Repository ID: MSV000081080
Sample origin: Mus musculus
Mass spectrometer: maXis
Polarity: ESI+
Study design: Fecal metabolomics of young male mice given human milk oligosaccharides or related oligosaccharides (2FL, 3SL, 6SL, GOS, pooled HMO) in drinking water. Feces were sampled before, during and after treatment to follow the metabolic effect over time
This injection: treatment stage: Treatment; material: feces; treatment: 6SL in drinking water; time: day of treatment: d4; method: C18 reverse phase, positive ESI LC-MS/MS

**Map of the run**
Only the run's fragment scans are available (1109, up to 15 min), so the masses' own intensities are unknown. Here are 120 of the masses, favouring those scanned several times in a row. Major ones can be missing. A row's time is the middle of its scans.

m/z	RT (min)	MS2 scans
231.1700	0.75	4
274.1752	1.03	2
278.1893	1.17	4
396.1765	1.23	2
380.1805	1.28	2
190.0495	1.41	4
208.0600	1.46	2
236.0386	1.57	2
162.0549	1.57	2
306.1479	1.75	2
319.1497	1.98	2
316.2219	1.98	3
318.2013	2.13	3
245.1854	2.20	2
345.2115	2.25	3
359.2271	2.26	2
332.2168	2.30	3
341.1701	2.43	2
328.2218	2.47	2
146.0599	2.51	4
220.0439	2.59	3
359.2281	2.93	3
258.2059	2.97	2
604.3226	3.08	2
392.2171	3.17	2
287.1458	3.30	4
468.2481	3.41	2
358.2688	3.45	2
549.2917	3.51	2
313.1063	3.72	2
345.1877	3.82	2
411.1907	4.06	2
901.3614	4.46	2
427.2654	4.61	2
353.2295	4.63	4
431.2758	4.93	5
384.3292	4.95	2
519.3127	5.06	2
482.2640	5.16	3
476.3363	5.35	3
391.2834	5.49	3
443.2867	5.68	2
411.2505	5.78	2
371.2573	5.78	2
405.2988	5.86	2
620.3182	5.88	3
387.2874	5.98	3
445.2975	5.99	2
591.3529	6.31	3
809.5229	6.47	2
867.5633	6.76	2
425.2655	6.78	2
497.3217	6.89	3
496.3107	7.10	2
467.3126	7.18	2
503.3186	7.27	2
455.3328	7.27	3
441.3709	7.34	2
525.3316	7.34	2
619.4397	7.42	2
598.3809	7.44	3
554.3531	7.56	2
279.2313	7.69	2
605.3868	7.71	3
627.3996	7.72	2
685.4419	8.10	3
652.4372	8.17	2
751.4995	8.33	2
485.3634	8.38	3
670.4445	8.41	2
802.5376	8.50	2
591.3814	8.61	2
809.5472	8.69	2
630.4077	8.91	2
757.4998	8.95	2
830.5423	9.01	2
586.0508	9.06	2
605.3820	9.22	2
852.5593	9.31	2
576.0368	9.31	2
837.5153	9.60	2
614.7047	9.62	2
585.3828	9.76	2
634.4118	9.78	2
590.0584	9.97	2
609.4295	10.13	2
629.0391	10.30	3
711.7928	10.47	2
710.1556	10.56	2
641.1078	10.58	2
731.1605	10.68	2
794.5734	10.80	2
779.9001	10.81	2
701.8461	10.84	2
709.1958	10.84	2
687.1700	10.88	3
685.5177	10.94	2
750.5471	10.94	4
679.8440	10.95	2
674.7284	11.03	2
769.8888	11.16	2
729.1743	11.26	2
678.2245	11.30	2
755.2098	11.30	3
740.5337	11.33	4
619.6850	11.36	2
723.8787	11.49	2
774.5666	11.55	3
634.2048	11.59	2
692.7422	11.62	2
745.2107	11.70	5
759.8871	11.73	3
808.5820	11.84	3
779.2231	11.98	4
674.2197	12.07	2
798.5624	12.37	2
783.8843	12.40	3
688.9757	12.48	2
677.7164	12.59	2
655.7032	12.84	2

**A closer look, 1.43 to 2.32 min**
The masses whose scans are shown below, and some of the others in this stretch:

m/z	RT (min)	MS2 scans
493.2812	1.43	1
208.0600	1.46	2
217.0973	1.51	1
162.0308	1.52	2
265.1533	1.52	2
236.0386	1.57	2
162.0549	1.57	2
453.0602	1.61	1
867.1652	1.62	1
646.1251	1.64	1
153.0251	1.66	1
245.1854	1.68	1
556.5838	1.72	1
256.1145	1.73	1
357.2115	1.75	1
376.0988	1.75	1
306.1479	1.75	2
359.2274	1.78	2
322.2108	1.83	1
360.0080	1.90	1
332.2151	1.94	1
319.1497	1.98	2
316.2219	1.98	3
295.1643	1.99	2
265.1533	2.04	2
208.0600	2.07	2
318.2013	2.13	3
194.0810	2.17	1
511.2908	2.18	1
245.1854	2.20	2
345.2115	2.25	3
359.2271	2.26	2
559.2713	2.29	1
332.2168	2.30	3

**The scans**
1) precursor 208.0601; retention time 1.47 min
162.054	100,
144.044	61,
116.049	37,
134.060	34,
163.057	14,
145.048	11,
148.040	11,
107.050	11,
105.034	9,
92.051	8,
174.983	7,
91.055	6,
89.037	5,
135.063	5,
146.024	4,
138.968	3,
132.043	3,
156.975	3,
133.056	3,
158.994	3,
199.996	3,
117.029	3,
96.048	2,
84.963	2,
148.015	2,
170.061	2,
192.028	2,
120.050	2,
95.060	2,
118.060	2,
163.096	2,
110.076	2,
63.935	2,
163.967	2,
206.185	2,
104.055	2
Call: Ion C10H10NO4+, likely [M+H]+ of C10H9NO4; structure open. Confidence 0.96. Class: Indoles and derivatives.
Ranked candidates for C10H9NO4 [M+H]+:
- 0.14 2-(7-hydroxy-2-oxo-1,3-dihydroindol-3-yl)acetic acid, O=C(O)CC1C(=O)Nc2c(O)cccc21
- 0.05 2-(6-hydroxy-2-oxo-1,3-dihydroindol-3-yl)acetic acid, O=C(O)CC1C(=O)Nc2cc(O)ccc21
- 0.03 2-(5-hydroxy-2-oxo-1,3-dihydroindol-3-yl)acetic acid, O=C(O)CC1C(=O)Nc2ccc(O)cc21 (in silico)
- 0.78 other
Fragment ions:
- m/z 162.054 C9H8NO2+ (loss of CH2O2)
- m/z 148.040 C8H6NO2+ (loss of C2H4O2)
- m/z 144.044 C9H6NO+ (loss of CH2O2 + H2O)
- m/z 134.060 C8H8NO+ (loss of C2H2O3)
- m/z 116.049 C8H6N+ (loss of C2H4O4)
- m/z 107.050 C7H7O+ (loss of C3H3NO3)
- m/z 105.034 C7H5O+ (loss of C3H5NO3)
- m/z 91.055 C7H7+ (loss of C3H3NO4)
- m/z 89.037 C7H5+ (loss of C3H5NO4)

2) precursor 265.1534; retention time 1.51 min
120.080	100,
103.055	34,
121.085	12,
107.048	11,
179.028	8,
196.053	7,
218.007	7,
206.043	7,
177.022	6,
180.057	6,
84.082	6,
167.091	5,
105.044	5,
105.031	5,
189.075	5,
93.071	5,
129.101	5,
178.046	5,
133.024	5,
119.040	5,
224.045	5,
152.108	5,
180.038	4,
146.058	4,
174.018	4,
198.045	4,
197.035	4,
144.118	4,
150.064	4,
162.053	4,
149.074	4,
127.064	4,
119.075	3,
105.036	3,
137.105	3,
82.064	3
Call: Ion C14H21N2O3+, likely [M+H]+ of C14H20N2O3; structure open. Confidence 0.91.
Fragment ions:
- m/z 152.108 C9H14NO+ (loss of C5H7NO2)
- m/z 120.080 C8H10N+ (loss of C6H11NO3)
- m/z 107.048 C7H7O+ (loss of C7H14N2O2)
- m/z 105.044 C6H5N2+ (loss of C8H16O3)
- m/z 105.031 C2H5N2O3+ (loss of C12H16)
- m/z 103.055 C8H7+ (loss of C6H14N2O3)
- m/z 93.071 C7H9+ (loss of C7H12N2O3)

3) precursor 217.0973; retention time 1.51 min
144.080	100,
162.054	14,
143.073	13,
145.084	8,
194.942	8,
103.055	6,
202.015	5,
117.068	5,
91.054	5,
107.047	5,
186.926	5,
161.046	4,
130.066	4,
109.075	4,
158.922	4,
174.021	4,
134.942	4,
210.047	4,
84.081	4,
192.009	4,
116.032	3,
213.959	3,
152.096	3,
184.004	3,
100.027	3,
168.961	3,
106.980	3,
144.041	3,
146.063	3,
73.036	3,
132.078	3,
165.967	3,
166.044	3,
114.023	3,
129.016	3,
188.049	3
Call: Ion C12H13N2O2+, likely [M+H]+ of C12H12N2O2; structure open. Confidence 0.90.
Fragment ions:
- m/z 162.054 C9H8NO2+ (loss of C3H5N)
- m/z 144.080 C10H10N+ (loss of C2H3NO2)
- m/z 130.066 C9H8N+ (loss of C3H5NO2)
- m/z 109.075 C6H9N2+ (loss of C6H4O2)
- m/z 103.055 C8H7+ (loss of C4H6N2O2)
- m/z 91.054 C7H7+ (loss of C5H6N2O2)

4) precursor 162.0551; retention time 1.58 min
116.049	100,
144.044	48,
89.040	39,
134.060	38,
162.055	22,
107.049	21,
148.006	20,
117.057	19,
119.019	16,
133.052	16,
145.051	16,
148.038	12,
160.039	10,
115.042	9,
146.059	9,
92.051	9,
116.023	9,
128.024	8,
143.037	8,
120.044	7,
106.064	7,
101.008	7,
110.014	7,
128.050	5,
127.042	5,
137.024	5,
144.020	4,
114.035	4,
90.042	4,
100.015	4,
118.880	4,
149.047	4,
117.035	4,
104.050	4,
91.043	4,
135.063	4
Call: The ion is C9H8NO2+. Confidence 1.00.
Fragment ions:
- m/z 162.055 C9H8NO2+ (precursor)
- m/z 144.044 C9H6NO+ (loss of H2O)
- m/z 134.060 C8H8NO+ (loss of CO)
- m/z 120.044 C7H6NO+ (loss of C2H2O)
- m/z 116.049 C8H6N+ (loss of CH2O2)
- m/z 107.049 C7H7O+ (loss of C2HNO)
- m/z 89.040 C7H5+ (loss of C2H3NO2)

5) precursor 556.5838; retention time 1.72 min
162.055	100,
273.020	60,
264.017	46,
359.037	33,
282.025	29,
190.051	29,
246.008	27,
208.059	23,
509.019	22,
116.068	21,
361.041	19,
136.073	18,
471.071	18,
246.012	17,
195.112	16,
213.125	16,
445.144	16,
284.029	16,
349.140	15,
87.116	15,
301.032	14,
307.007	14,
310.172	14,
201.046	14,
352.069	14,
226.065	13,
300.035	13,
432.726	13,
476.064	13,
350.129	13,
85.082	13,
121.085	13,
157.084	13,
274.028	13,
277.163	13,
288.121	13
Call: Small ions: 121.085 C5H13O3+, 87.116 C6H15+. No confident formula. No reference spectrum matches.

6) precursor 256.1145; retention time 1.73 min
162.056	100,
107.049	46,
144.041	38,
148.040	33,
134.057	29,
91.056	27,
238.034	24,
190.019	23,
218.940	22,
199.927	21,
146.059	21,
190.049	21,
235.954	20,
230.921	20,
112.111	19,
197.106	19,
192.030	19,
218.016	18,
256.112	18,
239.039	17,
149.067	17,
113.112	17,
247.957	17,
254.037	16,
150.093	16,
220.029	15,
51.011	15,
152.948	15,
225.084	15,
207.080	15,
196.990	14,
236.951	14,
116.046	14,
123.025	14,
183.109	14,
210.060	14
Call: Small ions: 150.093 C9H12NO+, 112.111 C7H14N+. No confident formula. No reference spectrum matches.

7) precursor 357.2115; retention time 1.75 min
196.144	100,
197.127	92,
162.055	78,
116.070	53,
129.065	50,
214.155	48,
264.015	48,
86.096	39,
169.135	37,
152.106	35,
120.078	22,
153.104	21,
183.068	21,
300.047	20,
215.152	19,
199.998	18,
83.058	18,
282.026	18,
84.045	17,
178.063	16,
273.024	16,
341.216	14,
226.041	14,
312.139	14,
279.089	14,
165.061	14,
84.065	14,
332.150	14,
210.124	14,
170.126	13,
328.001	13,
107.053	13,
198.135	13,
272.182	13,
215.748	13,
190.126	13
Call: Tentative composition C16H29N4O5+. This scan alone may not settle the call. Confidence 0.75.
Ranked candidates for C16H28N4O5 [M+H]+:
- 0.10 Gln-Leu-Pro, CC(C)CC(NC(=O)C(N)CCC(N)=O)C(=O)N1CCCC1C(=O)O
- 0.08 Gln-Ile-Pro, CCC(C)C(NC(=O)C(N)CCC(N)=O)C(=O)N1CCCC1C(=O)O
- 0.05 Ile-Gln-Pro, CCC(C)C(N)C(=O)NC(CCC(N)=O)C(=O)N1CCCC1C(=O)O
- 0.04 Leu-Gln-Pro, CC(C)CC(N)C(=O)NC(CCC(N)=O)C(=O)N1CCCC1C(=O)O
- 0.73 other
Fragment ions:
- m/z 214.155 C10H20N3O2+ (loss of C6H9NO3)
- m/z 210.124 C10H16N3O2+ (loss of C6H13NO3)
- m/z 197.127 C10H17N2O2+ (loss of C6H12N2O3)
- m/z 196.144 C10H18N3O+ (loss of C6H11NO4)
- m/z 169.135 C9H17N2O+ (loss of C7H12N2O4)
- m/z 162.055 C9H8NO2+
- m/z 129.065 C5H9N2O2+
- m/z 116.070 C5H10NO2+
- m/z 86.096 C5H12N+
- m/z 84.045 C4H6NO+

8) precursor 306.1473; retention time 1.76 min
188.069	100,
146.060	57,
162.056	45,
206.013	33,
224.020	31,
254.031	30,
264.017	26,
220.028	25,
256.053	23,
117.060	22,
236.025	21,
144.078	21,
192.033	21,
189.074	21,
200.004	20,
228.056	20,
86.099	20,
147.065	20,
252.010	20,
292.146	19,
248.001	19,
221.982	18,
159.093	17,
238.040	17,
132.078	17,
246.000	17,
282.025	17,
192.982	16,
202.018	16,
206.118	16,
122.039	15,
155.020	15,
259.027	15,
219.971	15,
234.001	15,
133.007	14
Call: Ranked ion formulas (unconfirmed): C13H25NO5P+, score 0.13. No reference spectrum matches.

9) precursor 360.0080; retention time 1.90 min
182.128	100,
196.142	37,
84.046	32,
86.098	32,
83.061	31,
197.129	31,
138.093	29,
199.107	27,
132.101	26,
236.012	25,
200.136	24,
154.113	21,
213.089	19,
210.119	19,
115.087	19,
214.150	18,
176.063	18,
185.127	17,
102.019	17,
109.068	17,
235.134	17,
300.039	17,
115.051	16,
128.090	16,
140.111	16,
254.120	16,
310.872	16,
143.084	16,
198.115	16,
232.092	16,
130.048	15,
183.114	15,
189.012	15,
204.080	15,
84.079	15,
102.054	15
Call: Small ions: 115.087 C5H11N2O+, 102.019 C3H4NO3+, 84.079 C5H10N+, 84.046 C4H6NO+, 83.061 C4H7N2+. Commonly read as 84.079 (lysine or pipecolate immonium), 84.046 (glutamate or glutamine fragment), though other structures fit. No confident formula. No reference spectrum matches.

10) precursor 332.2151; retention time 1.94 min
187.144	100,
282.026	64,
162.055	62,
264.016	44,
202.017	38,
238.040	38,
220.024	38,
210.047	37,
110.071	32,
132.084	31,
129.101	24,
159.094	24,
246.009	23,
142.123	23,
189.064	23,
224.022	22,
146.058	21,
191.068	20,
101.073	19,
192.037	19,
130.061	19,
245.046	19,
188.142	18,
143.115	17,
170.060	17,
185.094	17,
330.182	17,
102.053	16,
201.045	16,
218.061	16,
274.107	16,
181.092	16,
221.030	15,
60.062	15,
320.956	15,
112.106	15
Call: Tentative composition C15H30N3O5+. This scan alone may not settle the call. Some main peaks are unassigned, so the spectrum may be mixed.

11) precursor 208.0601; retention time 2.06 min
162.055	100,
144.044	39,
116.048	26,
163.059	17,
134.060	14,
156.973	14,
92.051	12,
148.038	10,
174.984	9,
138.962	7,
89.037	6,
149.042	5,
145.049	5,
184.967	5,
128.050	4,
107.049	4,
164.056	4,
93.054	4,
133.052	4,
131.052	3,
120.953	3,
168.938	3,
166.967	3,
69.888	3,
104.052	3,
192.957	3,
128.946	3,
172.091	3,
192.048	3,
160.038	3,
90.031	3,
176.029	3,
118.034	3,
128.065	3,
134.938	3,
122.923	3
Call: Ion C10H10NO4+, likely [M+H]+ of C10H9NO4; structure open. Confidence 0.95. Class: Indoles and derivatives.
Ranked candidates for C10H9NO4 [M+H]+:
- 0.14 2-(7-hydroxy-2-oxo-1,3-dihydroindol-3-yl)acetic acid, O=C(O)CC1C(=O)Nc2c(O)cccc21
- 0.05 2-(6-hydroxy-2-oxo-1,3-dihydroindol-3-yl)acetic acid, O=C(O)CC1C(=O)Nc2cc(O)ccc21
- 0.03 2-(5-hydroxy-2-oxo-1,3-dihydroindol-3-yl)acetic acid, O=C(O)CC1C(=O)Nc2ccc(O)cc21 (in silico)
- 0.78 other
Fragment ions:
- m/z 162.055 C9H8NO2+ (loss of CH2O2)
- m/z 148.038 C8H6NO2+ (loss of C2H4O2)
- m/z 144.044 C9H6NO+ (loss of CH2O2 + H2O)
- m/z 134.060 C8H8NO+ (loss of C2H2O3)
- m/z 128.050 C9H6N+ (loss of CH4O4)
- m/z 116.048 C8H6N+ (loss of C2H4O4)
- m/z 92.051 C6H6N+ (loss of C4H4O4)

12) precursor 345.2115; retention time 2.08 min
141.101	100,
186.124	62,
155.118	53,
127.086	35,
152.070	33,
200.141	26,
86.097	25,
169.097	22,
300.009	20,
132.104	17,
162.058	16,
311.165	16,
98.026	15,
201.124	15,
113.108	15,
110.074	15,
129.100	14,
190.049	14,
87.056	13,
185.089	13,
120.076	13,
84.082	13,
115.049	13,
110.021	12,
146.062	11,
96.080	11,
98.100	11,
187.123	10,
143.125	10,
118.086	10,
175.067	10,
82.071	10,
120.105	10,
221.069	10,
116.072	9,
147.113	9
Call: Ion C15H29N4O5+, likely [M+H]+ of C15H28N4O5; structure open. Confidence 0.93.
Fragment ions:
- m/z 201.124 C9H17N2O3+ (loss of C6H12N2O2)
- m/z 187.123 C12H15N2+
- m/z 186.124 C8H16N3O2+ (loss of C7H13NO3)
- m/z 169.097 C8H13N2O2+ (loss of C7H16N2O3)
- m/z 155.118 C8H15N2O+ (loss of C7H14N2O4)
- m/z 152.070 C8H10NO2+ (loss of C7H19N3O3)
- m/z 147.113 C6H15N2O2+ (loss of C9H14N2O3)
- m/z 141.101 C7H13N2O+
- m/z 127.086 C6H11N2O+
- m/z 120.076 C3H10N3O2+
- m/z 118.086 C5H12NO2+
- m/z 115.049 C4H7N2O2+
- m/z 113.108 C6H13N2+
- m/z 96.080 C6H10N+
- m/z 87.056 C3H7N2O+
- m/z 86.097 C5H12N+
- m/z 84.082 C5H10N+

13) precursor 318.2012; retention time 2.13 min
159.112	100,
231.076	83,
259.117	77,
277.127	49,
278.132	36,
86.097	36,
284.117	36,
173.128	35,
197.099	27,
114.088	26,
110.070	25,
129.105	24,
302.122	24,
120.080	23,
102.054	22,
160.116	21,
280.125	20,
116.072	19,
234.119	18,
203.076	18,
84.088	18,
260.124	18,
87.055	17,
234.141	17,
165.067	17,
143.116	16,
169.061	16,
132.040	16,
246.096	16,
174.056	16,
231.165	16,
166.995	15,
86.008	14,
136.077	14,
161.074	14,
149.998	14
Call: Tentative composition C14H28N3O5+. This scan alone may not settle the call. Some main peaks are unassigned, so the spectrum may be mixed.

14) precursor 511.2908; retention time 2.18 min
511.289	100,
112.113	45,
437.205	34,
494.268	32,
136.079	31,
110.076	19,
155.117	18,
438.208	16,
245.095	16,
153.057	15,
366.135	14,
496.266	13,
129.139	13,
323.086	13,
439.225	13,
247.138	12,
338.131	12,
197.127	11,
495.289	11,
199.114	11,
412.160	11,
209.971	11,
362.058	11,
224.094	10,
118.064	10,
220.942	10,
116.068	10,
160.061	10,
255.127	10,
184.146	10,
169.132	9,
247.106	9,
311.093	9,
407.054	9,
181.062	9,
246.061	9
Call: Small ions: 129.139 C7H17N2+, 112.113 C7H14N+. No confident formula. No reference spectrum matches.

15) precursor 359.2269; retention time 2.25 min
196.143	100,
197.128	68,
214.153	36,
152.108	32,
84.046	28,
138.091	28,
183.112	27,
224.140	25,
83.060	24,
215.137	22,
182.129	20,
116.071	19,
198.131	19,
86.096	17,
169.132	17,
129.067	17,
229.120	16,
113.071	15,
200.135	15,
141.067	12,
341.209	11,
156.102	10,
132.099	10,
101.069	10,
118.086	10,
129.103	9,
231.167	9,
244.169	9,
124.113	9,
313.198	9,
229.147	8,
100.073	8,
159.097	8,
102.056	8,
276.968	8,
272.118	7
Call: Ion C16H31N4O5+, likely [M+H]+ of C16H30N4O5; structure open. Confidence 0.92.
Ranked candidates for C16H30N4O5 [M+H]+:
- 0.14 Gln-Leu-Val, CC(C)CC(NC(=O)C(N)CCC(N)=O)C(=O)NC(C(=O)O)C(C)C
- 0.04 Gln-Ile-Val, CCC(C)C(NC(=O)C(N)CCC(N)=O)C(=O)NC(C(=O)O)C(C)C
- 0.82 other
Fragment ions:
- m/z 229.120 C10H17N2O4+ (loss of C6H14N2O)
- m/z 224.140 C11H18N3O2+ (loss of C5H13NO3)
- m/z 214.153 C10H20N3O2+ (loss of C6H11NO3)
- m/z 197.128 C10H17N2O2+ (loss of C6H14N2O3)
- m/z 196.143 C10H18N3O+ (loss of C6H13NO4)
- m/z 183.112 C9H15N2O2+ (loss of C7H16N2O3)
- m/z 182.129 C9H16N3O+ (loss of C7H15NO4)
- m/z 169.132 C9H17N2O+ (loss of C7H14N2O4)
- m/z 156.102 C8H14NO2+
- m/z 152.108 C9H14NO+
- m/z 141.067 C6H9N2O2+
- m/z 138.091 C8H12NO+
- m/z 129.103 C6H13N2O+
- m/z 129.067 C5H9N2O2+
- m/z 124.113 C8H14N+
- m/z 118.086 C5H12NO2+
- m/z 116.071 C5H10NO2+
- m/z 113.071 C5H9N2O+
- m/z 102.056 C4H8NO2+
- m/z 86.096 C5H12N+
- m/z 84.046 C4H6NO+
- m/z 83.060 C4H7N2+

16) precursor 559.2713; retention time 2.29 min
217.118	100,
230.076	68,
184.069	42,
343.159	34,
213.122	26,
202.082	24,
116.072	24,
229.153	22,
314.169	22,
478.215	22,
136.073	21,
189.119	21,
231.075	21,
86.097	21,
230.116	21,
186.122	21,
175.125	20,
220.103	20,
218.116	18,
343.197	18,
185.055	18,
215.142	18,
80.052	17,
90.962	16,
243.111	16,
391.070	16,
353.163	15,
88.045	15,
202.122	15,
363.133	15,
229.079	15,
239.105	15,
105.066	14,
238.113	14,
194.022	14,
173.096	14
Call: Small ions: 116.072 C5H10NO2+, 86.097 C5H12N+. Commonly read as 86.097 (leucine or isoleucine immonium), though other structures fit. No confident formula. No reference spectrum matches.

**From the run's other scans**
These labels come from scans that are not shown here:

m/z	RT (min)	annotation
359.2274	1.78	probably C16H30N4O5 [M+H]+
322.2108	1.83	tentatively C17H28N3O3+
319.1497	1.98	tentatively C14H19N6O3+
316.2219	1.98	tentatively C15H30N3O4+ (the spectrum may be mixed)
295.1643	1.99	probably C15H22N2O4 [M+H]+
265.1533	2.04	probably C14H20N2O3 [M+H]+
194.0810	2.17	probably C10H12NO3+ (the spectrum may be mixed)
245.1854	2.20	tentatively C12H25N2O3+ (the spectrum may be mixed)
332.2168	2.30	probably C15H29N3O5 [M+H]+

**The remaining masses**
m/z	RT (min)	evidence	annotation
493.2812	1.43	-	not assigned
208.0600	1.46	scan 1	probably C10H9NO4 [M+H]+
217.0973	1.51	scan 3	probably C12H12N2O2 [M+H]+
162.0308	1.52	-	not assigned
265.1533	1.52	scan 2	probably C14H20N2O3 [M+H]+
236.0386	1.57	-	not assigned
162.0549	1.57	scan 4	C9H8NO2+
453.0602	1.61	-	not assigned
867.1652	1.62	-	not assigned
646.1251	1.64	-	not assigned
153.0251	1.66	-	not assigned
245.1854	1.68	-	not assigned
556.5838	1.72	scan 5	not assigned
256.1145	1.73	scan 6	not assigned
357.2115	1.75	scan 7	tentatively C16H29N4O5+
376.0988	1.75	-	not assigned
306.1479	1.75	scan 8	not assigned
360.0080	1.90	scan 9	not assigned
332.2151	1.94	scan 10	tentatively C15H30N3O5+ (the spectrum may be mixed)
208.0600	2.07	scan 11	probably C10H9NO4 [M+H]+
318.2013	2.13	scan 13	tentatively C14H28N3O5+ (the spectrum may be mixed)
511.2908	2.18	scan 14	not assigned
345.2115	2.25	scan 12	probably C15H28N4O5 [M+H]+
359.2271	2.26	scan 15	probably C16H30N4O5 [M+H]+
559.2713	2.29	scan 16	not assigned